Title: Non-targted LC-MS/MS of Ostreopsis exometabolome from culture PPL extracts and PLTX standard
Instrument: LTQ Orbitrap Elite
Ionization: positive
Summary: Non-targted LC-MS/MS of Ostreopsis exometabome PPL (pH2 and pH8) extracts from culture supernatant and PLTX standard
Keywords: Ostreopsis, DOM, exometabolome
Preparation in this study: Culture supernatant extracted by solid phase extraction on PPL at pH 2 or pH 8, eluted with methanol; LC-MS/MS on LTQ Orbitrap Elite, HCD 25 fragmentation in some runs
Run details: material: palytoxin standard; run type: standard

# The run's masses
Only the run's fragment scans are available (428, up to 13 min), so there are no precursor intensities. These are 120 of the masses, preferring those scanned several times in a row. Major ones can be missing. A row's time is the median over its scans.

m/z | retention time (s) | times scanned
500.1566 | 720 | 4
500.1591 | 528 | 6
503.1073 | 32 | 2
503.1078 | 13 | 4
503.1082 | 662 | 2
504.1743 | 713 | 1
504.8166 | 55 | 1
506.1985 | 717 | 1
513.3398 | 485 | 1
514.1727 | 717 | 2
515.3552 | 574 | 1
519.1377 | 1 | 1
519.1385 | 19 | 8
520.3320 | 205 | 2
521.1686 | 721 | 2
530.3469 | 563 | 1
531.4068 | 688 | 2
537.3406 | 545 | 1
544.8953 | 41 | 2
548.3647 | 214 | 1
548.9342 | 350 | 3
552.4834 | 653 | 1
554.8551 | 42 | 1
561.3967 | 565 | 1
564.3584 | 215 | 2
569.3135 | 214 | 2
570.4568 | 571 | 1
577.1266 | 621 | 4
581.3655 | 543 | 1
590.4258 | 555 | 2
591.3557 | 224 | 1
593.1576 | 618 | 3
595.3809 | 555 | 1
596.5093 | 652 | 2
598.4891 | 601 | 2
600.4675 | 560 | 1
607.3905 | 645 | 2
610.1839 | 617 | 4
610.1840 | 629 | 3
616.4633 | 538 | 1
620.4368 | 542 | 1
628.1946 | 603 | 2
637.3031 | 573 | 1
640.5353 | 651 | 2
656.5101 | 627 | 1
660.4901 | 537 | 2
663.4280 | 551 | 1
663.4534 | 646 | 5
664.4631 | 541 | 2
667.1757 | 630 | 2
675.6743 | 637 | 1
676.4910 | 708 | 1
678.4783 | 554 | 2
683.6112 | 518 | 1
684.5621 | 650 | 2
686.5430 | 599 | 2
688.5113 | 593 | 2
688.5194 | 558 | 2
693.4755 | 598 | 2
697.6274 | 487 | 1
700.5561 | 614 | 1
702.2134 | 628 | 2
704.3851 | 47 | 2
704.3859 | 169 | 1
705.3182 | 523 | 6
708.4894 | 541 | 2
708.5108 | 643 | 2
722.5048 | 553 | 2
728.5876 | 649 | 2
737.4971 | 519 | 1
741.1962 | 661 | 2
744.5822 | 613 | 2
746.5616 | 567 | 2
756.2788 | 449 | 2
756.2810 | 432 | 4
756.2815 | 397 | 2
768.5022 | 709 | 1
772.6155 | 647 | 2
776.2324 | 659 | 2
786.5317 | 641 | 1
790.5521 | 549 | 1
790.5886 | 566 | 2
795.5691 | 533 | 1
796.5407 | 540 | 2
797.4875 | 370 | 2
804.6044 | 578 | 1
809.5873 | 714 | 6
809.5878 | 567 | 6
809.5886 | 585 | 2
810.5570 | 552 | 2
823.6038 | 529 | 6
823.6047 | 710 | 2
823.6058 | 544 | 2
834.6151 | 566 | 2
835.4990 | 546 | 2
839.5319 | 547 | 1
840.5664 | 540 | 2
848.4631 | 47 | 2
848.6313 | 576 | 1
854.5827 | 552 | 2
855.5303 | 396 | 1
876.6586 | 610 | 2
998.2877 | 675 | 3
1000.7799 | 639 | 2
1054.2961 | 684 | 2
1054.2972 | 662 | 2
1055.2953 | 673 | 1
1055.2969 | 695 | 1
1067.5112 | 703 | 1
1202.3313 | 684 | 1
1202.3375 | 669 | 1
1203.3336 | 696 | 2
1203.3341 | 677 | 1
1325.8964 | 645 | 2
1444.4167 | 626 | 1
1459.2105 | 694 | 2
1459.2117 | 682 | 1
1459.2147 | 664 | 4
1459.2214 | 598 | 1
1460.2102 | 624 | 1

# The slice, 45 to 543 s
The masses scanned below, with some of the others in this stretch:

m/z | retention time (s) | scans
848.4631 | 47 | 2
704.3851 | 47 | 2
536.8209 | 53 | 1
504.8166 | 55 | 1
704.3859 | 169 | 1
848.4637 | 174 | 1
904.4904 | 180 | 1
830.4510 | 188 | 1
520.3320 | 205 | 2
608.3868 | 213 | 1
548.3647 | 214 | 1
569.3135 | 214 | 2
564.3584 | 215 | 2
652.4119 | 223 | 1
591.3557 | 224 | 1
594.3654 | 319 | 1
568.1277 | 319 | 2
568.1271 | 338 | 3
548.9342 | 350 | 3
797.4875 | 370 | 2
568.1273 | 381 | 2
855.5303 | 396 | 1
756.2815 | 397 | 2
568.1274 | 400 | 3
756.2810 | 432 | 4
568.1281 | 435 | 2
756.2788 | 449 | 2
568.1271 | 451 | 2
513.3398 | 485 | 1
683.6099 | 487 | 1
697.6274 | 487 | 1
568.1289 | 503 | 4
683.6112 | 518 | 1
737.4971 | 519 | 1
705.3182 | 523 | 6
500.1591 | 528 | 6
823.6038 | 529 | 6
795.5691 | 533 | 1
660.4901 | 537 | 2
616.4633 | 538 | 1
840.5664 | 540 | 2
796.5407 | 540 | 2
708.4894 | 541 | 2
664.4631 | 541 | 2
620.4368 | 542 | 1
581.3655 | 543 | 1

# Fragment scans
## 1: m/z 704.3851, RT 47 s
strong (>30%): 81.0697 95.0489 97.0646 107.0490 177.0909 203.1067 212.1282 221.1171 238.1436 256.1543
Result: Tentative composition C34H58NO14+. Confidence 0.61.
Peaks:
81.0697 = C6H9+
95.0489 = C6H7O+
97.0646 = C6H9O+
107.0490 = C7H7O+
177.0909 = C11H13O2+
203.1067 = C13H15O2+
212.1282 = C11H18NO3+
221.1171 = C13H17O3+
238.1436 = C13H20NO3+
256.1543 = C13H22NO4+

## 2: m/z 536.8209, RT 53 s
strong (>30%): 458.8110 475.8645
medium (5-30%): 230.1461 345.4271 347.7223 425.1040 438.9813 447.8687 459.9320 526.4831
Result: Reads as inorganic or metal-containing ion. Confidence 0.65.

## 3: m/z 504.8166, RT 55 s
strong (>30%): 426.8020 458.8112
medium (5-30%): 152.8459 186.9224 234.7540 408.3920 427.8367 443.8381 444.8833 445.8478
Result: Reads as inorganic or metal-containing ion. Confidence 0.65.

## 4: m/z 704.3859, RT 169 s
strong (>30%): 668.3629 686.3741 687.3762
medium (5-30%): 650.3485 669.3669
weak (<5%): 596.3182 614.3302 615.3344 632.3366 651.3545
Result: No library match. No formula scored well. Losses from the precursor: H2O to 686.3741, 2 H2O to 668.3629.

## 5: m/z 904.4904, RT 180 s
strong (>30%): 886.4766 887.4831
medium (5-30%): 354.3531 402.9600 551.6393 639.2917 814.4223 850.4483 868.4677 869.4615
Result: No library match. No formula scored well. Losses from the precursor: H2O to 886.4766, 2 H2O to 868.4677.

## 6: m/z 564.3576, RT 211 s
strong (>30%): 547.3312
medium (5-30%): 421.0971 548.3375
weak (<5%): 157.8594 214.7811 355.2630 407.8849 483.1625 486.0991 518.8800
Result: Likely dodecaethylene glycol, OCCOCCOCCOCCOCCOCCOCCOCCOCCOCCOCCOCCO (C24H50O13, [M+NH4]+). Confidence 0.87. Likely class: Organooxygen compounds. This scan alone may not settle the call.
Chance of each structure for C24H50O13 [M+NH4]+:
dodecaethylene glycol, OCCOCCOCCOCCOCCOCCOCCOCCOCCOCCOCCOCCO 0.87
not listed 0.13
Peaks:
547.3312 = C24H51O13+ (NH3 lost)

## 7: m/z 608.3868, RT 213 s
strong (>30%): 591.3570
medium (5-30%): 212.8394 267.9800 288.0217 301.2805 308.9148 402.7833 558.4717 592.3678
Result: Tentatively HO-PEG13-OH, OCCOCCOCCOCCOCCOCCOCCOCCOCCOCCOCCOCCOCCO (C26H54O14, [M+NH4]+). This scan alone may not settle the call. Confidence 0.55.
Chance of each structure for C26H54O14 [M+NH4]+:
HO-PEG13-OH, OCCOCCOCCOCCOCCOCCOCCOCCOCCOCCOCCOCCOCCO 0.55
not listed 0.45
Peaks:
591.3570 = C26H55O14+ (NH3 lost)

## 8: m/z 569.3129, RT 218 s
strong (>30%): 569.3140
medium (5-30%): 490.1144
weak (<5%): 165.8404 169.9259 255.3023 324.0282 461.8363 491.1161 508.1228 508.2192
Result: Comes out with scan 6, and the two masses fit one molecule, C24H50O13, as [M+NH4]+ there and [M+Na]+ here. That would make the ion C24H50NaO13+.

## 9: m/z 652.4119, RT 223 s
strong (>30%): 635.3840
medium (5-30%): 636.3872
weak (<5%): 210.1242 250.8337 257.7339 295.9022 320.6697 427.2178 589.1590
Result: Likely HO-PEG14-OH, OCCOCCOCCOCCOCCOCCOCCOCCOCCOCCOCCOCCOCCOCCO (C28H58O15, [M+NH4]+). This scan alone may not settle the call. Confidence 0.79.
Chance of each structure for C28H58O15 [M+NH4]+:
HO-PEG14-OH, OCCOCCOCCOCCOCCOCCOCCOCCOCCOCCOCCOCCOCCOCCO 0.79
not listed 0.21
Peaks:
635.3840 = C28H59O15+ (NH3 lost)

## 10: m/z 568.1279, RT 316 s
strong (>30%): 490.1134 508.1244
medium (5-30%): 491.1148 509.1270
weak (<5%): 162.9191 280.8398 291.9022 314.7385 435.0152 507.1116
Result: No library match. Tentative formulas, best first: C22H27NNaO15+, score 0.50; C17H31NO18P+, score 0.10.

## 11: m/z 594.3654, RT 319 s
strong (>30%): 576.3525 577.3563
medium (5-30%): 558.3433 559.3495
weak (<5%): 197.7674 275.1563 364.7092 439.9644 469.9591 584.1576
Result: Tentative composition C32H52NO9+. Confidence 0.60.
Chance of each structure for C32H51NO9 [M+H]+:
CCC(C)C(=O)OC1C(O)C2C(CN3CC(C)CCC3C2(C)O)C2CC34OC5(O)C(O)CCC3(C)C5CC(O)C4C21O 0.08
CCC(C)C(=O)OC12C(O)C(O)C3C(CN4CC(C)CCC4C3(C)O)C1CC13OC4(O)C(O)CCC1(C)C4CC(O)C23 0.05
Protoveratridine, CCC(C)C(=O)OC1CCC2(C)C3CC(O)C4C5(O)C(O)C(O)C6C(CN7CC(C)CCC7C6(C)O)C5CC42OC13O 0.04
CCC(C)C(=O)C12CC(O)C3C4(O)C(O)C(O)C5C(CN6CC(C)CCC6C5(C)O)C4CC34OC1(O)C(O)CCC42C 0.04
not listed 0.79
Peaks:
558.3433 = C32H48NO7+ (2 H2O lost)
576.3525 = C32H50NO8+ (H2O lost)

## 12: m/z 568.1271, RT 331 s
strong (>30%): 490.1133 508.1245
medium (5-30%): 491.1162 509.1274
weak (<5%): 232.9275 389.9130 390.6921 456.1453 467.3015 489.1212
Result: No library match. Tentative formulas, best first: C17H31NO18P+, score 0.13.

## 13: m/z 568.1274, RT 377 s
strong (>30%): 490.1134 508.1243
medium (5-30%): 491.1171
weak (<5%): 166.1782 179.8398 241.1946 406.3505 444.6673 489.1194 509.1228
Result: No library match. Tentative formulas, best first: C17H31NO18P+, score 0.08.

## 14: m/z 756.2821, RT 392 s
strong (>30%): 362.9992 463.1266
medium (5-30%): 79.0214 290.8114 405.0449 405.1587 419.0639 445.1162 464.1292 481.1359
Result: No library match. Tentative formulas, best first: C42H46NO10S+, score 0.30.

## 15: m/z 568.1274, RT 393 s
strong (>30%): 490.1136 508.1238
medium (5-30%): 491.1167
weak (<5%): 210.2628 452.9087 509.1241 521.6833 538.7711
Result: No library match. Tentative formulas, best first: C22H27NNaO15+, score 0.34; C17H31NO18P+, score 0.10.

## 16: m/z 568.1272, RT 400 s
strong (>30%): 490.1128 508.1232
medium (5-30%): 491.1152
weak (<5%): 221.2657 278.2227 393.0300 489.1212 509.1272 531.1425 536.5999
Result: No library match. Tentative formulas, best first: C28H26NO10S+, score 0.76. Assuming C28H26NO10S+: fragment formulas: 508.1232 C26H22NO10+, 490.1128 C26H20NO9+.

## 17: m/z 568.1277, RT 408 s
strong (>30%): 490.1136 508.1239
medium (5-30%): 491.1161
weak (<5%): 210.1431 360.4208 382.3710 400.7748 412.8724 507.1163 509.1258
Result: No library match. Tentative formulas, best first: C17H31NO18P+, score 0.15.

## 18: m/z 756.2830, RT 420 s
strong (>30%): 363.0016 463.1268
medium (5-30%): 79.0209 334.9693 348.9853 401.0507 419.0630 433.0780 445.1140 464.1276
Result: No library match. Tentative formulas, best first: C42H46NO10S+, score 0.12.

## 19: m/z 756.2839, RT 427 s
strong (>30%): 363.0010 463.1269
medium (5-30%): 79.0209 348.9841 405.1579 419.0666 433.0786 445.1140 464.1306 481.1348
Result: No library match. Tentative formulas, best first: C42H46NO10S+, score 0.40.

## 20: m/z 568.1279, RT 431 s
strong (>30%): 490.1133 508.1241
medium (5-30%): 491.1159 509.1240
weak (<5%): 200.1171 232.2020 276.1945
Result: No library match. Tentative formulas, best first: C22H27NNaO15+, score 0.29.

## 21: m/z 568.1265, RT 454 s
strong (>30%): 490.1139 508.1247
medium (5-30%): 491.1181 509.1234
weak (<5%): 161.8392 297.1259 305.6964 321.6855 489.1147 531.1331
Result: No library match. Tentative formulas, best first: C31H22NO10+, score 0.12.

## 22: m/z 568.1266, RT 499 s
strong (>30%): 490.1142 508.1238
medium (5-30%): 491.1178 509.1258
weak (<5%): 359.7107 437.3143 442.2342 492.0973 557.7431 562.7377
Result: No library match. Tentative formulas, best first: C17H31NO18P+, score 0.09.

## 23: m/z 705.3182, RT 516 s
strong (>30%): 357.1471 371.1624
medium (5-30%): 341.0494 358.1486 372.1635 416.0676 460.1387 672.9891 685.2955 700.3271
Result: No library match. Tentative formulas, best first: C30H49N4O15+, score 0.12.

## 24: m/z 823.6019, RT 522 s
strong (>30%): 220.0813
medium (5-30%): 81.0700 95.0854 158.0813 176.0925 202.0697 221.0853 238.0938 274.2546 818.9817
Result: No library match. No formula scored well. Small ions: 158.0813 C7H12NO3+, 95.0854 C7H11+, 81.0700 C6H9+.

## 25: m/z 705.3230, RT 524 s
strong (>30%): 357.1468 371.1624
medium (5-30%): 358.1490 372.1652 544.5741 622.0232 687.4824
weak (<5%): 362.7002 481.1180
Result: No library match. Tentative formulas, best first: C35H49N2O13+, score 0.13.

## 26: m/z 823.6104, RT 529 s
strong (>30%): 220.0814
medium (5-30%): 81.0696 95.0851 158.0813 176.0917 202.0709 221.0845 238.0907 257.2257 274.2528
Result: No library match. No formula scored well. Small ions: 158.0813 C7H12NO3+, 95.0851 C7H11+, 81.0696 C6H9+.

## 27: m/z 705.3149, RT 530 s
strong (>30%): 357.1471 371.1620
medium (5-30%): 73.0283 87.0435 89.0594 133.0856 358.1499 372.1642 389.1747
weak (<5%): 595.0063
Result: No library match. No formula scored well. Small ions: 133.0856 C6H13O3+, 89.0594 C4H9O2+, 87.0435 C4H7O2+, 73.0283 C3H5O2+.

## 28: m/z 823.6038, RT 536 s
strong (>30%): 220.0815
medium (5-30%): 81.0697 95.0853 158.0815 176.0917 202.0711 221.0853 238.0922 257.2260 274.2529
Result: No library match. No formula scored well. Small ions: 158.0815 C7H12NO3+, 95.0853 C7H11+, 81.0697 C6H9+.

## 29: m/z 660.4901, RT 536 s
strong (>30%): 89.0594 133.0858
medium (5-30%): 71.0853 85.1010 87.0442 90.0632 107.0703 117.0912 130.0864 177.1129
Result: Tentatively CCCCCCCCCCOCCOCCOCCOCCOCCOCCOCCOCCOCCOCCOCCO or a related isomer (C32H66O12, [M+NH4]+). Confidence 0.57. Likely class: Organooxygen compounds.
Peaks:
71.0853 = C5H11+
85.1010 = C6H13+
87.0442 = C4H7O2+
89.0594 = C4H9O2+
107.0703 = C4H11O3+
117.0912 = C6H13O2+
133.0858 = C6H13O3+

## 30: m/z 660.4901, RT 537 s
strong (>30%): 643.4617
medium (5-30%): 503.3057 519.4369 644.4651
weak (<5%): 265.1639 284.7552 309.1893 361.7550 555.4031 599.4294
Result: Tentatively CCCCCCCCCCOCCOCCOCCOCCOCCOCCOCCOCCOCCOCCOCCO or a related isomer (C32H66O12, [M+NH4]+). Confidence 0.57. Likely class: Organooxygen compounds.
Peaks:
309.1893 = C14H29O7+
503.3057 = C22H47O12+
643.4617 = C32H67O12+ (NH3 lost)

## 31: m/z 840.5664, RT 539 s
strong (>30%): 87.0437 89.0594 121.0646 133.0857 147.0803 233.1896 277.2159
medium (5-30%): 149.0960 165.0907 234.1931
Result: Ion C42H82NO15+, likely [M+NH4]+ of C42H78O15; structure open. Confidence 0.71.
Peaks:
87.0437 = C4H7O2+
89.0594 = C4H9O2+
121.0646 = C8H9O+
133.0857 = C6H13O3+
147.0803 = C10H11O+
149.0960 = C10H13O+
165.0907 = C10H13O2+
233.1896 = C16H25O+
277.2159 = C18H29O2+

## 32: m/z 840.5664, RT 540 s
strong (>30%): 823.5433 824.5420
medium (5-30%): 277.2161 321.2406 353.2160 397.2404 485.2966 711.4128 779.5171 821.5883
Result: Tentatively Triton X-100.14, CC(C)(C)CC(C)(C)c1ccc(OCCOCCOCCOCCOCCOCCOCCOCCOCCOCCOCCOCCOCCOCCO)cc1 (C42H78O15, [M+NH4]+). Confidence 0.55.
Chance of each structure for C42H78O15 [M+NH4]+:
Triton X-100.14, CC(C)(C)CC(C)(C)c1ccc(OCCOCCOCCOCCOCCOCCOCCOCCOCCOCCOCCOCCOCCOCCO)cc1 0.55
CCCCCCCCc1ccc(OCCOCCOCCOCCOCCOCCOCCOCCOCCOCCOCCOCCOCCOCCO)cc1 0.06
not listed 0.39
Peaks:
277.2161 = C18H29O2+
321.2406 = C20H33O3+
353.2160 = C16H33O8+
485.2966 = C22H45O11+
711.4128 = C34H63O15+
779.5171 = C40H75O14+ (C2H7NO lost)
823.5433 = C42H79O15+ (NH3 lost)

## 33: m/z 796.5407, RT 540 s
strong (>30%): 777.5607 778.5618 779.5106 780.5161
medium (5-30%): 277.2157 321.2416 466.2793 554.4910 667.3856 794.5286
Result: The ion is C40H78NO14+. This scan alone may not settle the call.

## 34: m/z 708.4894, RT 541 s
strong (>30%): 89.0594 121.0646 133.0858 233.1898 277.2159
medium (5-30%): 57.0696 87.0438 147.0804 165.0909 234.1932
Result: Tentatively Octoxynol-11, CC(C)(C)CC(C)(C)c1ccc(OCCOCCOCCOCCOCCOCCOCCOCCOCCOCCOCCO)cc1 (C36H66O12, [M+NH4]+). Confidence 0.56.
Chance of each structure for C36H66O12 [M+NH4]+:
Octoxynol-11, CC(C)(C)CC(C)(C)c1ccc(OCCOCCOCCOCCOCCOCCOCCOCCOCCOCCOCCO)cc1 0.56
CCCCCCCCc1ccc(OCCOCCOCCOCCOCCOCCOCCOCCOCCOCCOCCO)cc1 0.08
not listed 0.36
Peaks:
57.0696 = C4H9+
87.0438 = C4H7O2+
89.0594 = C4H9O2+
121.0646 = C8H9O+
133.0858 = C6H13O3+
147.0804 = C10H11O+
165.0909 = C10H13O2+
233.1898 = C16H25O+
277.2159 = C18H29O2+

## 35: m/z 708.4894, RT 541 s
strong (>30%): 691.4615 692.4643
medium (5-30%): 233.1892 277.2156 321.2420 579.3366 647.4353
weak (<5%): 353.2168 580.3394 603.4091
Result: Tentative composition C36H70NO12+. Confidence 0.67.
Chance of each structure for C36H66O12 [M+NH4]+:
Octoxynol-11, CC(C)(C)CC(C)(C)c1ccc(OCCOCCOCCOCCOCCOCCOCCOCCOCCOCCOCCO)cc1 0.31
CCCCCCCCc1ccc(OCCOCCOCCOCCOCCOCCOCCOCCOCCOCCOCCO)cc1 0.25
not listed 0.44
Peaks:
233.1892 = C16H25O+
277.2156 = C18H29O2+
321.2420 = C20H33O3+
353.2168 = C16H33O8+
579.3366 = C28H51O12+
603.4091 = C32H59O10+
647.4353 = C34H63O11+ (C2H7NO lost)
691.4615 = C36H67O12+ (NH3 lost)

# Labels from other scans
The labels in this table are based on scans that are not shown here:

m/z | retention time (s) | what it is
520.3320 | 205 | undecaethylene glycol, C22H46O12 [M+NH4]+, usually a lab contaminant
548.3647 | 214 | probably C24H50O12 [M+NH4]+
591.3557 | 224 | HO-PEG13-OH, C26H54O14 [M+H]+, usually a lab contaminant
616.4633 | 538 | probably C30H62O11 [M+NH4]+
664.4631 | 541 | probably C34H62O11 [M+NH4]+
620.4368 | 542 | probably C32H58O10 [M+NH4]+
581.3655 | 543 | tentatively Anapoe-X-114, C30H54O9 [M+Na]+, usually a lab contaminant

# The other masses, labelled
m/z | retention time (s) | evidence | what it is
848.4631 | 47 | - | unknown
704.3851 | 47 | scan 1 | tentatively C34H58NO14+
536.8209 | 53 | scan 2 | probably an inorganic or metal-containing ion
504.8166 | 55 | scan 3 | probably an inorganic or metal-containing ion
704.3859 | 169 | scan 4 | unknown
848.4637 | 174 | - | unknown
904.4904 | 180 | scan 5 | unknown
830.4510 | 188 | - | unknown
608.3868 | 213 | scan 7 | tentatively HO-PEG13-OH, C26H54O14 [M+NH4]+, usually a lab contaminant
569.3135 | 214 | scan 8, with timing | probably [M+Na]+ of the molecule that gives 564.3584 (likely dodecaethylene glycol), usually a lab contaminant
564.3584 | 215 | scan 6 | likely dodecaethylene glycol, C24H50O13 [M+NH4]+, usually a lab contaminant
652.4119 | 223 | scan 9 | likely HO-PEG14-OH, C28H58O15 [M+NH4]+, usually a lab contaminant
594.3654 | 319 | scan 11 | tentatively C32H52NO9+
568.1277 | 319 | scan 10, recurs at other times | unknown (perhaps background, or a peak's tail)
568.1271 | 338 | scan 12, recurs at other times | unknown (perhaps background, or a peak's tail)
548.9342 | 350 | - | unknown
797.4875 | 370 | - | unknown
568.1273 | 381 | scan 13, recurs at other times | unknown (perhaps background, or a peak's tail)
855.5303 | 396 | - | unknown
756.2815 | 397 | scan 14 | unknown
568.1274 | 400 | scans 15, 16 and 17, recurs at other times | unknown (perhaps background, or a peak's tail)
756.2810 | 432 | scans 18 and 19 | unknown
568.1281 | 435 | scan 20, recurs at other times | unknown (perhaps background, or a peak's tail)
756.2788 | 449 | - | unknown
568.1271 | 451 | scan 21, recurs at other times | unknown (perhaps background, or a peak's tail)
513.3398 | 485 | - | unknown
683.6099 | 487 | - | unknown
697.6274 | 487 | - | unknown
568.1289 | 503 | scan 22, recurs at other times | unknown (perhaps background, or a peak's tail)
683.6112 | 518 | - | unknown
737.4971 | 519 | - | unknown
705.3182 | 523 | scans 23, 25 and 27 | unknown
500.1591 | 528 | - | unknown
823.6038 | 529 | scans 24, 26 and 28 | unknown
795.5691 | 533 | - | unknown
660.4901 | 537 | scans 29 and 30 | tentatively CCCCCCCCCCOCCOCCOCCOCCOCCOCCOCCOCCOCCOCCOCCO or an isomer, C32H66O12 [M+NH4]+, usually a lab contaminant
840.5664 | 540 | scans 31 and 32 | tentatively Triton X-100.14, C42H78O15 [M+NH4]+, usually a lab contaminant
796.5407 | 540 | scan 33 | probably C40H78NO14+
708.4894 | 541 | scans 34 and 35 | tentatively Octoxynol-11, C36H66O12 [M+NH4]+, usually a lab contaminant

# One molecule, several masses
- At 215 s, 2 masses probably come from one molecule, likely dodecaethylene glycol (C24H50O13), usually a lab contaminant: 564.3584 [M+NH4]+ and 569.3135 [M+Na]+.